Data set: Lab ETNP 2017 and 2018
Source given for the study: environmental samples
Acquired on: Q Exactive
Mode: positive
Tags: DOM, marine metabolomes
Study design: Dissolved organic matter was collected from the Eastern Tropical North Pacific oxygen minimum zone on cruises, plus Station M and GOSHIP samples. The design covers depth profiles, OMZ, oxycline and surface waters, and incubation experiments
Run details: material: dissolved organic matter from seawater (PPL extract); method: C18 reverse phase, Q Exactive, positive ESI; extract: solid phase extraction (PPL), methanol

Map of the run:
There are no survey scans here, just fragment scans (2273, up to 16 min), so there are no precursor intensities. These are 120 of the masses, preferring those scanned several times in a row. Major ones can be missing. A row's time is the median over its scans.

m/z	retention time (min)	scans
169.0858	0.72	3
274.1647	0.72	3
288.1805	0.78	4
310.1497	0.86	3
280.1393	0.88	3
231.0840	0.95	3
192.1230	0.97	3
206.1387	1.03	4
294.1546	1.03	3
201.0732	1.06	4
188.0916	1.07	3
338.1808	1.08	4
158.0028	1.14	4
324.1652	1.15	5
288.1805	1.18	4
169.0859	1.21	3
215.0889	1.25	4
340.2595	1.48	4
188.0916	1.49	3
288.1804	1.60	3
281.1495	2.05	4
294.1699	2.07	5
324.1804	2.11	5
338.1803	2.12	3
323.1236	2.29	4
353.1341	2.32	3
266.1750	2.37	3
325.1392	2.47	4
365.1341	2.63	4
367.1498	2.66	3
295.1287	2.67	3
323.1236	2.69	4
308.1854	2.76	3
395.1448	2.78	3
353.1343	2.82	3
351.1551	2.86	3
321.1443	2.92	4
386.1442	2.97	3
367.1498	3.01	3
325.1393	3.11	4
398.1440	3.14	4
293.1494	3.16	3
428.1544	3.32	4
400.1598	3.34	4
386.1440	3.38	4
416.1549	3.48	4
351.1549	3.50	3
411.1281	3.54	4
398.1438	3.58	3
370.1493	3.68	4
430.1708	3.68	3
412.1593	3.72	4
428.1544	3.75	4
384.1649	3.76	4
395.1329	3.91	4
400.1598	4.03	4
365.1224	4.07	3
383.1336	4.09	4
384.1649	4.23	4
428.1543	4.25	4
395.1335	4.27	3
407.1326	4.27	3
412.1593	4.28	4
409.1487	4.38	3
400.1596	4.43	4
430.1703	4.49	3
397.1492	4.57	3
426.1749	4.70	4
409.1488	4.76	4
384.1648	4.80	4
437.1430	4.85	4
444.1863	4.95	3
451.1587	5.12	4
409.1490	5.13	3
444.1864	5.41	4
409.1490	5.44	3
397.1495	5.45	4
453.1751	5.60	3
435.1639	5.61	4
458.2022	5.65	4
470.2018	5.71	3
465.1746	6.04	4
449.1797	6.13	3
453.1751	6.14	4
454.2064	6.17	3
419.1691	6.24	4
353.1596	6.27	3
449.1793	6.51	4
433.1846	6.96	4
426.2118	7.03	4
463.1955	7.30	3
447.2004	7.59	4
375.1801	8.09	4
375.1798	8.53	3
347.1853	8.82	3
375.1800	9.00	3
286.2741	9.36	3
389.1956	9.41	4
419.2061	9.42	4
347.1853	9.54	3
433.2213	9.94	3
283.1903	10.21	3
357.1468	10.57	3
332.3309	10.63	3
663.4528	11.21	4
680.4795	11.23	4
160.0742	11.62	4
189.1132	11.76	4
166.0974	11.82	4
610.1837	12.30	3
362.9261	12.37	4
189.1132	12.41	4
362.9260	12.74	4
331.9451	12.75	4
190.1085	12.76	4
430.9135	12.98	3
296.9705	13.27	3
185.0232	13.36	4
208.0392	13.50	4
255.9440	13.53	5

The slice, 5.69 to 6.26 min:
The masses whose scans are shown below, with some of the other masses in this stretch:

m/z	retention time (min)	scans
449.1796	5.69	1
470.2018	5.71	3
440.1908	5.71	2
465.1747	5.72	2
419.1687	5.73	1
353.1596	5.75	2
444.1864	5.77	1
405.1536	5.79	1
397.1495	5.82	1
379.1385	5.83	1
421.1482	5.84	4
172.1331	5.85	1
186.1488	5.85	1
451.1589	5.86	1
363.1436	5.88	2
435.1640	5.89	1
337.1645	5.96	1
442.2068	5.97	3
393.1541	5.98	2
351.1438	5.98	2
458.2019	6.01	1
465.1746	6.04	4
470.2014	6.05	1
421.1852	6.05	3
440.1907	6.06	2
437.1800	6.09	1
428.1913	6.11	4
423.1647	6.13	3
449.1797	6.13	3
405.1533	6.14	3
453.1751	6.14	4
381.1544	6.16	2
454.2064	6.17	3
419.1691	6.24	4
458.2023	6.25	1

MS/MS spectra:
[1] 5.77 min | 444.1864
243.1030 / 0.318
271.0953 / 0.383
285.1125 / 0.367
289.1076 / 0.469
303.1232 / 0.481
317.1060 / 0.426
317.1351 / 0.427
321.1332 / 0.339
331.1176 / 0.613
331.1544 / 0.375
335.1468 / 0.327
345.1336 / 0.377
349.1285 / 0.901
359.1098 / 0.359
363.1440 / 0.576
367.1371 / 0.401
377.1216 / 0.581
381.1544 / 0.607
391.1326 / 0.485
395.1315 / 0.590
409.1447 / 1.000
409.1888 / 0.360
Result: Fragments: 381.1544 C19H25O8+, 363.1440 C19H23O7+, 349.1285 C18H21O7+, 345.1336 C19H21O6+, 331.1176 C18H19O6+, 303.1232 C17H19O5+. The ion is C20H30NO10+.

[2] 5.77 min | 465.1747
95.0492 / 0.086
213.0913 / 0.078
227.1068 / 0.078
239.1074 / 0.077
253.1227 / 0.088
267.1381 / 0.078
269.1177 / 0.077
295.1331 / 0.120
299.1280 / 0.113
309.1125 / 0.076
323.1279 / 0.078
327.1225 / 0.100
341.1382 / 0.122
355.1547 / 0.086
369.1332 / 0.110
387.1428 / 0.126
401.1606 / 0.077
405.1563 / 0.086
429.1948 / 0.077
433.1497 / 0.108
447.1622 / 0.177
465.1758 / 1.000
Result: Fragments: 387.1428 C21H23O7+, 341.1382 C20H21O5+, 299.1280 C18H19O4+, 295.1331 C19H19O3+. Ion formula probably C23H29O10+.

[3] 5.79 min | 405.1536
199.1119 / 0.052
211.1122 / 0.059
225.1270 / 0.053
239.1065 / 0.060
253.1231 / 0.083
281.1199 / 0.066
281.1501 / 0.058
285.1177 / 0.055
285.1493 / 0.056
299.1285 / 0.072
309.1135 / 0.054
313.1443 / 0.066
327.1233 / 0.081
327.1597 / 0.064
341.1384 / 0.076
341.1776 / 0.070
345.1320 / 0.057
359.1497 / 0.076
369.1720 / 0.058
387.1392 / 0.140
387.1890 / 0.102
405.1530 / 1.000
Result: Likely calcium adduct ion: CaC15H29N2O8+.

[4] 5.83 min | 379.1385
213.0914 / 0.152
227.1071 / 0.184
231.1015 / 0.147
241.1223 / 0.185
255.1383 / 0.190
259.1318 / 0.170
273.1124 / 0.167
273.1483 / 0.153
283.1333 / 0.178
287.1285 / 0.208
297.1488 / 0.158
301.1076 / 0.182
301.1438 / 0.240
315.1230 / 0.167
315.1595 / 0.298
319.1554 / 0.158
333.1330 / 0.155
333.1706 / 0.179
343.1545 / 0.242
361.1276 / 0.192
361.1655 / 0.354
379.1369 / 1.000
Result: Peaks explained: 361.1276 C19H21O7+, 301.1438 C18H21O4+, 287.1285 C17H19O4+, 255.1383 C17H19O2+. Ion formula probably C19H23O8+.

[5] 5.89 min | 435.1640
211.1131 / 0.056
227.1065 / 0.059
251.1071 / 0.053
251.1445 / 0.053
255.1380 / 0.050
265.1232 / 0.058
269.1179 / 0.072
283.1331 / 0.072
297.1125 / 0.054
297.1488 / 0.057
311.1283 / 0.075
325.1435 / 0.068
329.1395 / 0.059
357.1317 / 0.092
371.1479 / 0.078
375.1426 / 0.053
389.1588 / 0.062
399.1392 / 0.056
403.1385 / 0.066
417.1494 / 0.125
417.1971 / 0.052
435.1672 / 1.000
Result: Likely metal adduct ion.

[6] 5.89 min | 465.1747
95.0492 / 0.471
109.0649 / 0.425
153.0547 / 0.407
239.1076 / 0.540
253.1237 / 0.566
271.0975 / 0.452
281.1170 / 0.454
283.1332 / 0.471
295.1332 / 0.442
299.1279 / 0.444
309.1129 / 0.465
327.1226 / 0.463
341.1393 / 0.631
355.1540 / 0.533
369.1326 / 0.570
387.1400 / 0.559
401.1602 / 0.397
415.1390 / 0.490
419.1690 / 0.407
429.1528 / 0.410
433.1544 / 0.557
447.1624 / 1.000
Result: Likely metal adduct ion.

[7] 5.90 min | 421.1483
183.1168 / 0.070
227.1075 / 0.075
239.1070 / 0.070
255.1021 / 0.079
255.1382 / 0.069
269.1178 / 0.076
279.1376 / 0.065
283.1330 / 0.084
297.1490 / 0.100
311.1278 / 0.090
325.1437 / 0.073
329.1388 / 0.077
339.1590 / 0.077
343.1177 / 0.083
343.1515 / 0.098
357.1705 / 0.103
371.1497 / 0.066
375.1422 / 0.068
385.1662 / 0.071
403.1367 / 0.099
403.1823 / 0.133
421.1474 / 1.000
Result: Fragments: 343.1177 C19H19O6+, 329.1388 C19H21O5+, 311.1278 C19H19O4+, 297.1490 C19H21O3+, 283.1330 C18H19O3+, 255.1021 C16H15O3+. The ion is C21H25O9+.

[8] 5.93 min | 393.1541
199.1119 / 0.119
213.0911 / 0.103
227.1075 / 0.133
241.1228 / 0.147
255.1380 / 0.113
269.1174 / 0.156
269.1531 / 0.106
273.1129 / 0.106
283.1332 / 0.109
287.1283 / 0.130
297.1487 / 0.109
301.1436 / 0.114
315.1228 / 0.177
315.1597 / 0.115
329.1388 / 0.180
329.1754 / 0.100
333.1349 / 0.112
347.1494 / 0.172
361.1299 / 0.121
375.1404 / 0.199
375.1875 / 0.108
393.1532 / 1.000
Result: Peaks explained: 347.1494 C19H23O6+, 329.1388 C19H21O5+, 315.1228 C18H19O5+, 269.1174 C17H17O3+. Ion C20H25O8+, likely [M+H]+ of C20H24O8; structure open.

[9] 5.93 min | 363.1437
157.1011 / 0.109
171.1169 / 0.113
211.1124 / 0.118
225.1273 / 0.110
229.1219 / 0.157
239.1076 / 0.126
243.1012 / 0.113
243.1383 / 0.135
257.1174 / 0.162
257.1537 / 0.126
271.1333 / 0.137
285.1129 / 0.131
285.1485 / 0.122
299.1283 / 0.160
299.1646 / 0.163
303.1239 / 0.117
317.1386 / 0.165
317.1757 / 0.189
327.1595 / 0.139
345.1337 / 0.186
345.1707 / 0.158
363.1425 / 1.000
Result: Peaks explained: 345.1337 C19H21O6+, 317.1386 C18H21O5+. Ion C19H23O7+, likely [M+H]+ of C19H22O7; structure open.
Possible structures for C19H22O7 [M+H]+ (probability):
- Nagilactone C, CC(C)c1oc(=O)cc2c1C(O)C1OC(=O)C3(C)C(O)C4OC4C2(C)C13: 0.39
- COC(=O)CC1OC(=O)C=C2C3(C)CCCC4(C)C(=O)OC(C43)C3OC213: 0.09
- CC(CO)C1OC(=O)C=C2C3(C)CC4OC4C4(C)C(=O)OC(C34)C3OC213: 0.09
- not listed: 0.43

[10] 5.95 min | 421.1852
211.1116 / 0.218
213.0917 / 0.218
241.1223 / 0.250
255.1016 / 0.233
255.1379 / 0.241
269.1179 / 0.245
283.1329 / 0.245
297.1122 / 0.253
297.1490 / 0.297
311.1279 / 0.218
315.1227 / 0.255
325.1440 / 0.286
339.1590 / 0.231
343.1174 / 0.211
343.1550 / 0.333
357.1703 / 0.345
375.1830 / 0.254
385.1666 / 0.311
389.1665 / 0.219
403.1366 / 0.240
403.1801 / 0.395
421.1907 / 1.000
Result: Fragments: 357.1703 C21H25O5+, 343.1550 C20H23O5+, 297.1490 C19H21O3+. Ion C22H29O8+, likely [M+H]+ of C22H28O8; structure open.

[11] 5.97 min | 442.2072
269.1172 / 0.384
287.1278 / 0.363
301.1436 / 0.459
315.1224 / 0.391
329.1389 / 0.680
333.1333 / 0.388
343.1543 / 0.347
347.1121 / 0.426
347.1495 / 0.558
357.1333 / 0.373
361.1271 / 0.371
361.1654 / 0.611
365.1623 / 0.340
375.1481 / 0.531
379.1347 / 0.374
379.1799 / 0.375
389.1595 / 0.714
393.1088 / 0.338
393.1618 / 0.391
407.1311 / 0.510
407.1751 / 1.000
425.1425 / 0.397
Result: Fragments: 389.1595 C21H25O7+, 361.1654 C20H25O6+, 347.1495 C19H23O6+, 329.1389 C19H21O5+. Ion C21H32NO9+, likely [M+NH4]+ of C21H28O9; structure open.

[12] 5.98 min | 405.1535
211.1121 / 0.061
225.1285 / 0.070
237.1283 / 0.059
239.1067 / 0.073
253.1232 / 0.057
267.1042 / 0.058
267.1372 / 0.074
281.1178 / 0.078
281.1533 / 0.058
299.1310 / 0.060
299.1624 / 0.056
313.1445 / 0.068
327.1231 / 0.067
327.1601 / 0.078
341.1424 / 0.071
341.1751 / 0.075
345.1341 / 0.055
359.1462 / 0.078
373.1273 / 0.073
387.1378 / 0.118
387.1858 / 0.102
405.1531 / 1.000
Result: Ion formula probably C21H25O8+. This scan alone may not settle the call.

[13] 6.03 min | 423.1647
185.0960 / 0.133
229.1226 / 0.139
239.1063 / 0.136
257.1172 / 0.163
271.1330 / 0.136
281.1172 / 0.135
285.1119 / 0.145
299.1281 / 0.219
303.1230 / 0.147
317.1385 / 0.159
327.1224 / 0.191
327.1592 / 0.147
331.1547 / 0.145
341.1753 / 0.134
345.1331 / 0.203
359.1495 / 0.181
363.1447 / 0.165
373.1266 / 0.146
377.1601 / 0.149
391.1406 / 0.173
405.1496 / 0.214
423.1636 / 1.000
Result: Peaks explained: 359.1495 C20H23O6+, 345.1331 C19H21O6+, 327.1224 C19H19O5+, 299.1281 C18H19O4+. Ion C21H27O9+, likely [M+H]+ of C21H26O9; structure open.

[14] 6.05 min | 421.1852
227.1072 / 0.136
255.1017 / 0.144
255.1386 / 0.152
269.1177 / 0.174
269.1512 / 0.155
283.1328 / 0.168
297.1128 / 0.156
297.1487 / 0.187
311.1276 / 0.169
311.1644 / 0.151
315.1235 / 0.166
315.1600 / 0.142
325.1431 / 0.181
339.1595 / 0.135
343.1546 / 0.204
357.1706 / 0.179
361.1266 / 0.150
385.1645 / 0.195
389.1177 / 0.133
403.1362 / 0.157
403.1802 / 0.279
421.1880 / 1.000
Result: Assigned product ions: 385.1645 C22H25O6+, 343.1546 C20H23O5+, 297.1487 C19H21O3+. Ion C22H29O8+, likely [M+H]+ of C22H28O8; structure open.

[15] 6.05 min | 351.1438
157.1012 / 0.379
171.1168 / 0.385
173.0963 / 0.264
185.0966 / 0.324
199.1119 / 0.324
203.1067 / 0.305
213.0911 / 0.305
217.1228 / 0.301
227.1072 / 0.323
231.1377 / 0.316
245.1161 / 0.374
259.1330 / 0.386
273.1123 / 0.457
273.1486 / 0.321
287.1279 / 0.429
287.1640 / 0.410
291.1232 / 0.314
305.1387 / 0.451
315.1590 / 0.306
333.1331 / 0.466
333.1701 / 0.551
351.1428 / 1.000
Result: Assigned product ions: 333.1331 C18H21O6+, 305.1387 C17H21O5+, 273.1123 C16H17O4+. Ion C18H23O7+, likely [M+H]+ of C18H22O7; structure open.

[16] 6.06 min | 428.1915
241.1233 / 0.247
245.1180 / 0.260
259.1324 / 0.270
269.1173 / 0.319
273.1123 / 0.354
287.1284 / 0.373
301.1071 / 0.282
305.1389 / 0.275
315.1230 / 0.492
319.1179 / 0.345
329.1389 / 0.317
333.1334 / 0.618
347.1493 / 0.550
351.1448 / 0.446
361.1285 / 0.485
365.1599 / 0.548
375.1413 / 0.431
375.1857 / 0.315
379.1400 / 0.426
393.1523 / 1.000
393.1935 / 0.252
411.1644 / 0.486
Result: Assigned ions: 347.1493 C19H23O6+, 333.1334 C18H21O6+. Ion C20H30NO9+, likely [M+NH4]+ of C20H26O9; structure open.

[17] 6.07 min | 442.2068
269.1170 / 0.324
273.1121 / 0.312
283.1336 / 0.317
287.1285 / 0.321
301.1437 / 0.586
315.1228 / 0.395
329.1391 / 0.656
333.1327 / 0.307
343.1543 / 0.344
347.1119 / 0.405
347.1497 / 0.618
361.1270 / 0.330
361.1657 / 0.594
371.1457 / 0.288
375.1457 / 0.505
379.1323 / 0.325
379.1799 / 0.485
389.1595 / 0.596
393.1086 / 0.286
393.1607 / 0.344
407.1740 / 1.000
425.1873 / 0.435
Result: Fragment formulas: 389.1595 C21H25O7+, 361.1657 C20H25O6+, 347.1497 C19H23O6+, 329.1391 C19H21O5+. Ion C21H32NO9+, likely [M+NH4]+ of C21H28O9; structure open.

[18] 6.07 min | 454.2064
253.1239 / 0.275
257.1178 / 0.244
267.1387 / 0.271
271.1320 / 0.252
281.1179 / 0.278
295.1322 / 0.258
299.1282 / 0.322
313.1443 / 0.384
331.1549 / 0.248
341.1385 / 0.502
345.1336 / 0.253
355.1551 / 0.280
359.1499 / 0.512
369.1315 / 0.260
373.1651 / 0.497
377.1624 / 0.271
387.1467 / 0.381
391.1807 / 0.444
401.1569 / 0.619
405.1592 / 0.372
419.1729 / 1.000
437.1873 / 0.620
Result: Ion C22H32NO9+, likely [M+NH4]+ of C22H28O9; structure open. This scan alone may not settle the call.

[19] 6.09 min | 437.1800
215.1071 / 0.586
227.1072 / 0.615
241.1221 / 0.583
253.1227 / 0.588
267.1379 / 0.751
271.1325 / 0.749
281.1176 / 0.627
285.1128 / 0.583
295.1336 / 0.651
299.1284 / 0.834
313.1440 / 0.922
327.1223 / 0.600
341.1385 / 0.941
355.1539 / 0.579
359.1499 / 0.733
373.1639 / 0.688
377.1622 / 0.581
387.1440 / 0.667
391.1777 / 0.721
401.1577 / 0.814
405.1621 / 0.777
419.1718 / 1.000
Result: Assigned product ions: 359.1499 C20H23O6+, 341.1385 C20H21O5+, 313.1440 C19H21O4+, 299.1284 C18H19O4+, 271.1325 C17H19O3+, 267.1379 C18H19O2+. Ion C22H29O9+, likely [M+H]+ of C22H28O9; structure open.

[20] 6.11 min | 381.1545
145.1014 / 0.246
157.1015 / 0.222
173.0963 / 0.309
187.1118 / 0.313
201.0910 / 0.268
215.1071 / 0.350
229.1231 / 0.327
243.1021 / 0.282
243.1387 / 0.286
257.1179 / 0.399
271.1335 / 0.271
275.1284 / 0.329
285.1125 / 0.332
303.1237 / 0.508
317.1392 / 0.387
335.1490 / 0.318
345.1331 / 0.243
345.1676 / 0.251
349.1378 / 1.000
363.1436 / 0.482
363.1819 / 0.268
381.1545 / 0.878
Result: Fragment formulas: 363.1436 C19H23O7+, 303.1237 C17H19O5+. Ion C19H25O8+, likely [M+H]+ of C19H24O8; structure open.

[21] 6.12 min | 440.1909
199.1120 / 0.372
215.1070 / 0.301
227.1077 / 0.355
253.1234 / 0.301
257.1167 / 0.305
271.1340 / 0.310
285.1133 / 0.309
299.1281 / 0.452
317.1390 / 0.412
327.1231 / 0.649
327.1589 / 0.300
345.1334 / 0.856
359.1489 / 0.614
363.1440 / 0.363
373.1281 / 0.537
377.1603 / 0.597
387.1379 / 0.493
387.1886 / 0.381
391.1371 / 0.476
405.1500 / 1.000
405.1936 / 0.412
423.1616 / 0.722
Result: The ion is C21H30NO9+.

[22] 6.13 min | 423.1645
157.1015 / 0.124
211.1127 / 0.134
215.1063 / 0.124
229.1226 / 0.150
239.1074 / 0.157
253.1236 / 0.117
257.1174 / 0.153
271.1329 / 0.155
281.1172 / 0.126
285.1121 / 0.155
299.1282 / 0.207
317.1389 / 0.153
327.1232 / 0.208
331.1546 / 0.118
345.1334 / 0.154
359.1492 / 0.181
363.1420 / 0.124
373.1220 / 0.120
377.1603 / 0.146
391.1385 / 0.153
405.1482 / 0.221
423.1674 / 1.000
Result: Fragments: 359.1492 C20H23O6+, 327.1232 C19H19O5+, 299.1282 C18H19O4+. Ion C21H27O9+, likely [M+H]+ of C21H26O9; structure open.

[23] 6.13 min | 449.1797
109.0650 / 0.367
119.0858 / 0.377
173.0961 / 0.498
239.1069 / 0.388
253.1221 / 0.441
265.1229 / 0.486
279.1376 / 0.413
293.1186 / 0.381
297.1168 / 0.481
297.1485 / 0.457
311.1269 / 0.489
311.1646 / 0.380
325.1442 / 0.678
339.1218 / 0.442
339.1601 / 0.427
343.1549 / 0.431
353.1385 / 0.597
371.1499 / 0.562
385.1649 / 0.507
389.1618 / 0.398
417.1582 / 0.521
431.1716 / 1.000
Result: Likely metal adduct ion.

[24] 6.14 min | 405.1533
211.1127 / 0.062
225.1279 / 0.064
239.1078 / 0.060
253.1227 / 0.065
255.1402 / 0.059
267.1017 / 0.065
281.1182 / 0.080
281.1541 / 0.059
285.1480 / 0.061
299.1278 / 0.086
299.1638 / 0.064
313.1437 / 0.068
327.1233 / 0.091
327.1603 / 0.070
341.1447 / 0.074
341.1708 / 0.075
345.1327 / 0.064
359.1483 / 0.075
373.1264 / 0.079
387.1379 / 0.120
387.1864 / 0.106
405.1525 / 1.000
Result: Assigned product ions: 327.1233 C19H19O5+, 299.1278 C18H19O4+, 281.1182 C18H17O3+. The ion is C21H25O8+.

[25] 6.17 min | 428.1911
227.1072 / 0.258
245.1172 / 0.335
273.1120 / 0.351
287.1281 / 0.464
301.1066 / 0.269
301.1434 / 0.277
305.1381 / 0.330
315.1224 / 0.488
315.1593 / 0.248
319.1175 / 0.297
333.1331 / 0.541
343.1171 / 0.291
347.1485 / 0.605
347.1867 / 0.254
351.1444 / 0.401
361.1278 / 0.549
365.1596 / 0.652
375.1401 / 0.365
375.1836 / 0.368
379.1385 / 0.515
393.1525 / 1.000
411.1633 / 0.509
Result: Assigned product ions: 365.1596 C19H25O7+, 361.1278 C19H21O7+, 347.1485 C19H23O6+, 333.1331 C18H21O6+. Ion C20H30NO9+, likely [M+NH4]+ of C20H26O9; structure open.

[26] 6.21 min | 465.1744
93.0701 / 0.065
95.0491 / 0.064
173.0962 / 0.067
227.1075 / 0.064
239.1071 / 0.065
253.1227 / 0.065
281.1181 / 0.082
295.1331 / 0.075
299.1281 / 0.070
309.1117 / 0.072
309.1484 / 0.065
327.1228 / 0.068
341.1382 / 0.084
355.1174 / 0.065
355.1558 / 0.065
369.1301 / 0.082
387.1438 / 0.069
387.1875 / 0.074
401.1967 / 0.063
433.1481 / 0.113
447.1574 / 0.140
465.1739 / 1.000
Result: Ion formula probably C23H29O10+. This scan alone may not settle the call.

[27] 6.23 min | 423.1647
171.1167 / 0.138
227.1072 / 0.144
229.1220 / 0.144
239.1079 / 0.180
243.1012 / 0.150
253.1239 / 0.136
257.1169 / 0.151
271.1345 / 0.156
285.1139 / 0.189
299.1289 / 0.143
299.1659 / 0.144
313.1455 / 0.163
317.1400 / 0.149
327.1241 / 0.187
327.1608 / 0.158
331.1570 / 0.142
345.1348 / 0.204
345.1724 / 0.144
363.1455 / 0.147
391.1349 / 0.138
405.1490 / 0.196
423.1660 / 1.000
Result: The ion is C21H27O9+. This scan alone may not settle the call.

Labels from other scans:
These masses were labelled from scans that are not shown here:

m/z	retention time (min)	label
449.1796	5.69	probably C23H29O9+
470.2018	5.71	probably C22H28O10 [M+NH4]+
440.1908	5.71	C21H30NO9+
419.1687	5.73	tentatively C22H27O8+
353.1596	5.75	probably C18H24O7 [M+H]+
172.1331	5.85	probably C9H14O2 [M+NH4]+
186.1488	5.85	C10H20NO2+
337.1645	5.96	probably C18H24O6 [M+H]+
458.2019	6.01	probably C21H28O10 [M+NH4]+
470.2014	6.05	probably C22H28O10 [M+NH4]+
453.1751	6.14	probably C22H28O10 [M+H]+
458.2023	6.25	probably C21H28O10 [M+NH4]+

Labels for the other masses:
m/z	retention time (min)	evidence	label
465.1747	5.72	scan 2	tentatively C23H29O10+
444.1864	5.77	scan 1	C20H30NO10+
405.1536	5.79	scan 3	probably a calcium adduct ion
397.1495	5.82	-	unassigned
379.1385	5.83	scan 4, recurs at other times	tentatively C19H23O8+ (perhaps background, or a peak's tail)
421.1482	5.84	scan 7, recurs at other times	C21H25O9+ (perhaps background, or a peak's tail)
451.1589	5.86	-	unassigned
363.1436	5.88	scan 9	probably C19H22O7 [M+H]+
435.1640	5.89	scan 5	probably a metal adduct ion
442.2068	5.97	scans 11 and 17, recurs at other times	probably C21H28O9 [M+NH4]+ (perhaps background, or a peak's tail)
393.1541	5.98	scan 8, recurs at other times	probably C20H24O8 [M+H]+ (perhaps background, or a peak's tail)
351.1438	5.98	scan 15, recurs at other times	probably C18H22O7 [M+H]+ (perhaps background, or a peak's tail)
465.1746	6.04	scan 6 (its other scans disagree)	probably a metal adduct ion
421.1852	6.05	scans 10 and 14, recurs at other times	probably C22H28O8 [M+H]+ (perhaps background, or a peak's tail)
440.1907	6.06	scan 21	C21H30NO9+
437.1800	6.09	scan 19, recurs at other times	probably C22H28O9 [M+H]+ (perhaps background, or a peak's tail)
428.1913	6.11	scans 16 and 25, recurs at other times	probably C20H26O9 [M+NH4]+ (perhaps background, or a peak's tail)
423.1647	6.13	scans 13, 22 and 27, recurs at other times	probably C21H26O9 [M+H]+ (perhaps background, or a peak's tail)
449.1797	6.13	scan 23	probably a metal adduct ion
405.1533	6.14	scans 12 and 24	tentatively C21H25O8+
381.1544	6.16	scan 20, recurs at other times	probably C19H24O8 [M+H]+ (perhaps background, or a peak's tail)
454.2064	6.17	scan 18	probably C22H28O9 [M+NH4]+
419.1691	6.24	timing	probably [M+H-H2O]+ of the molecule that gives 454.2064 (C22H28O9)

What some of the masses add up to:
- At 6.17 min, 2 masses probably come from one molecule, C22H28O9: 454.2064 [M+NH4]+ and 419.1691 [M+H-H2O]+.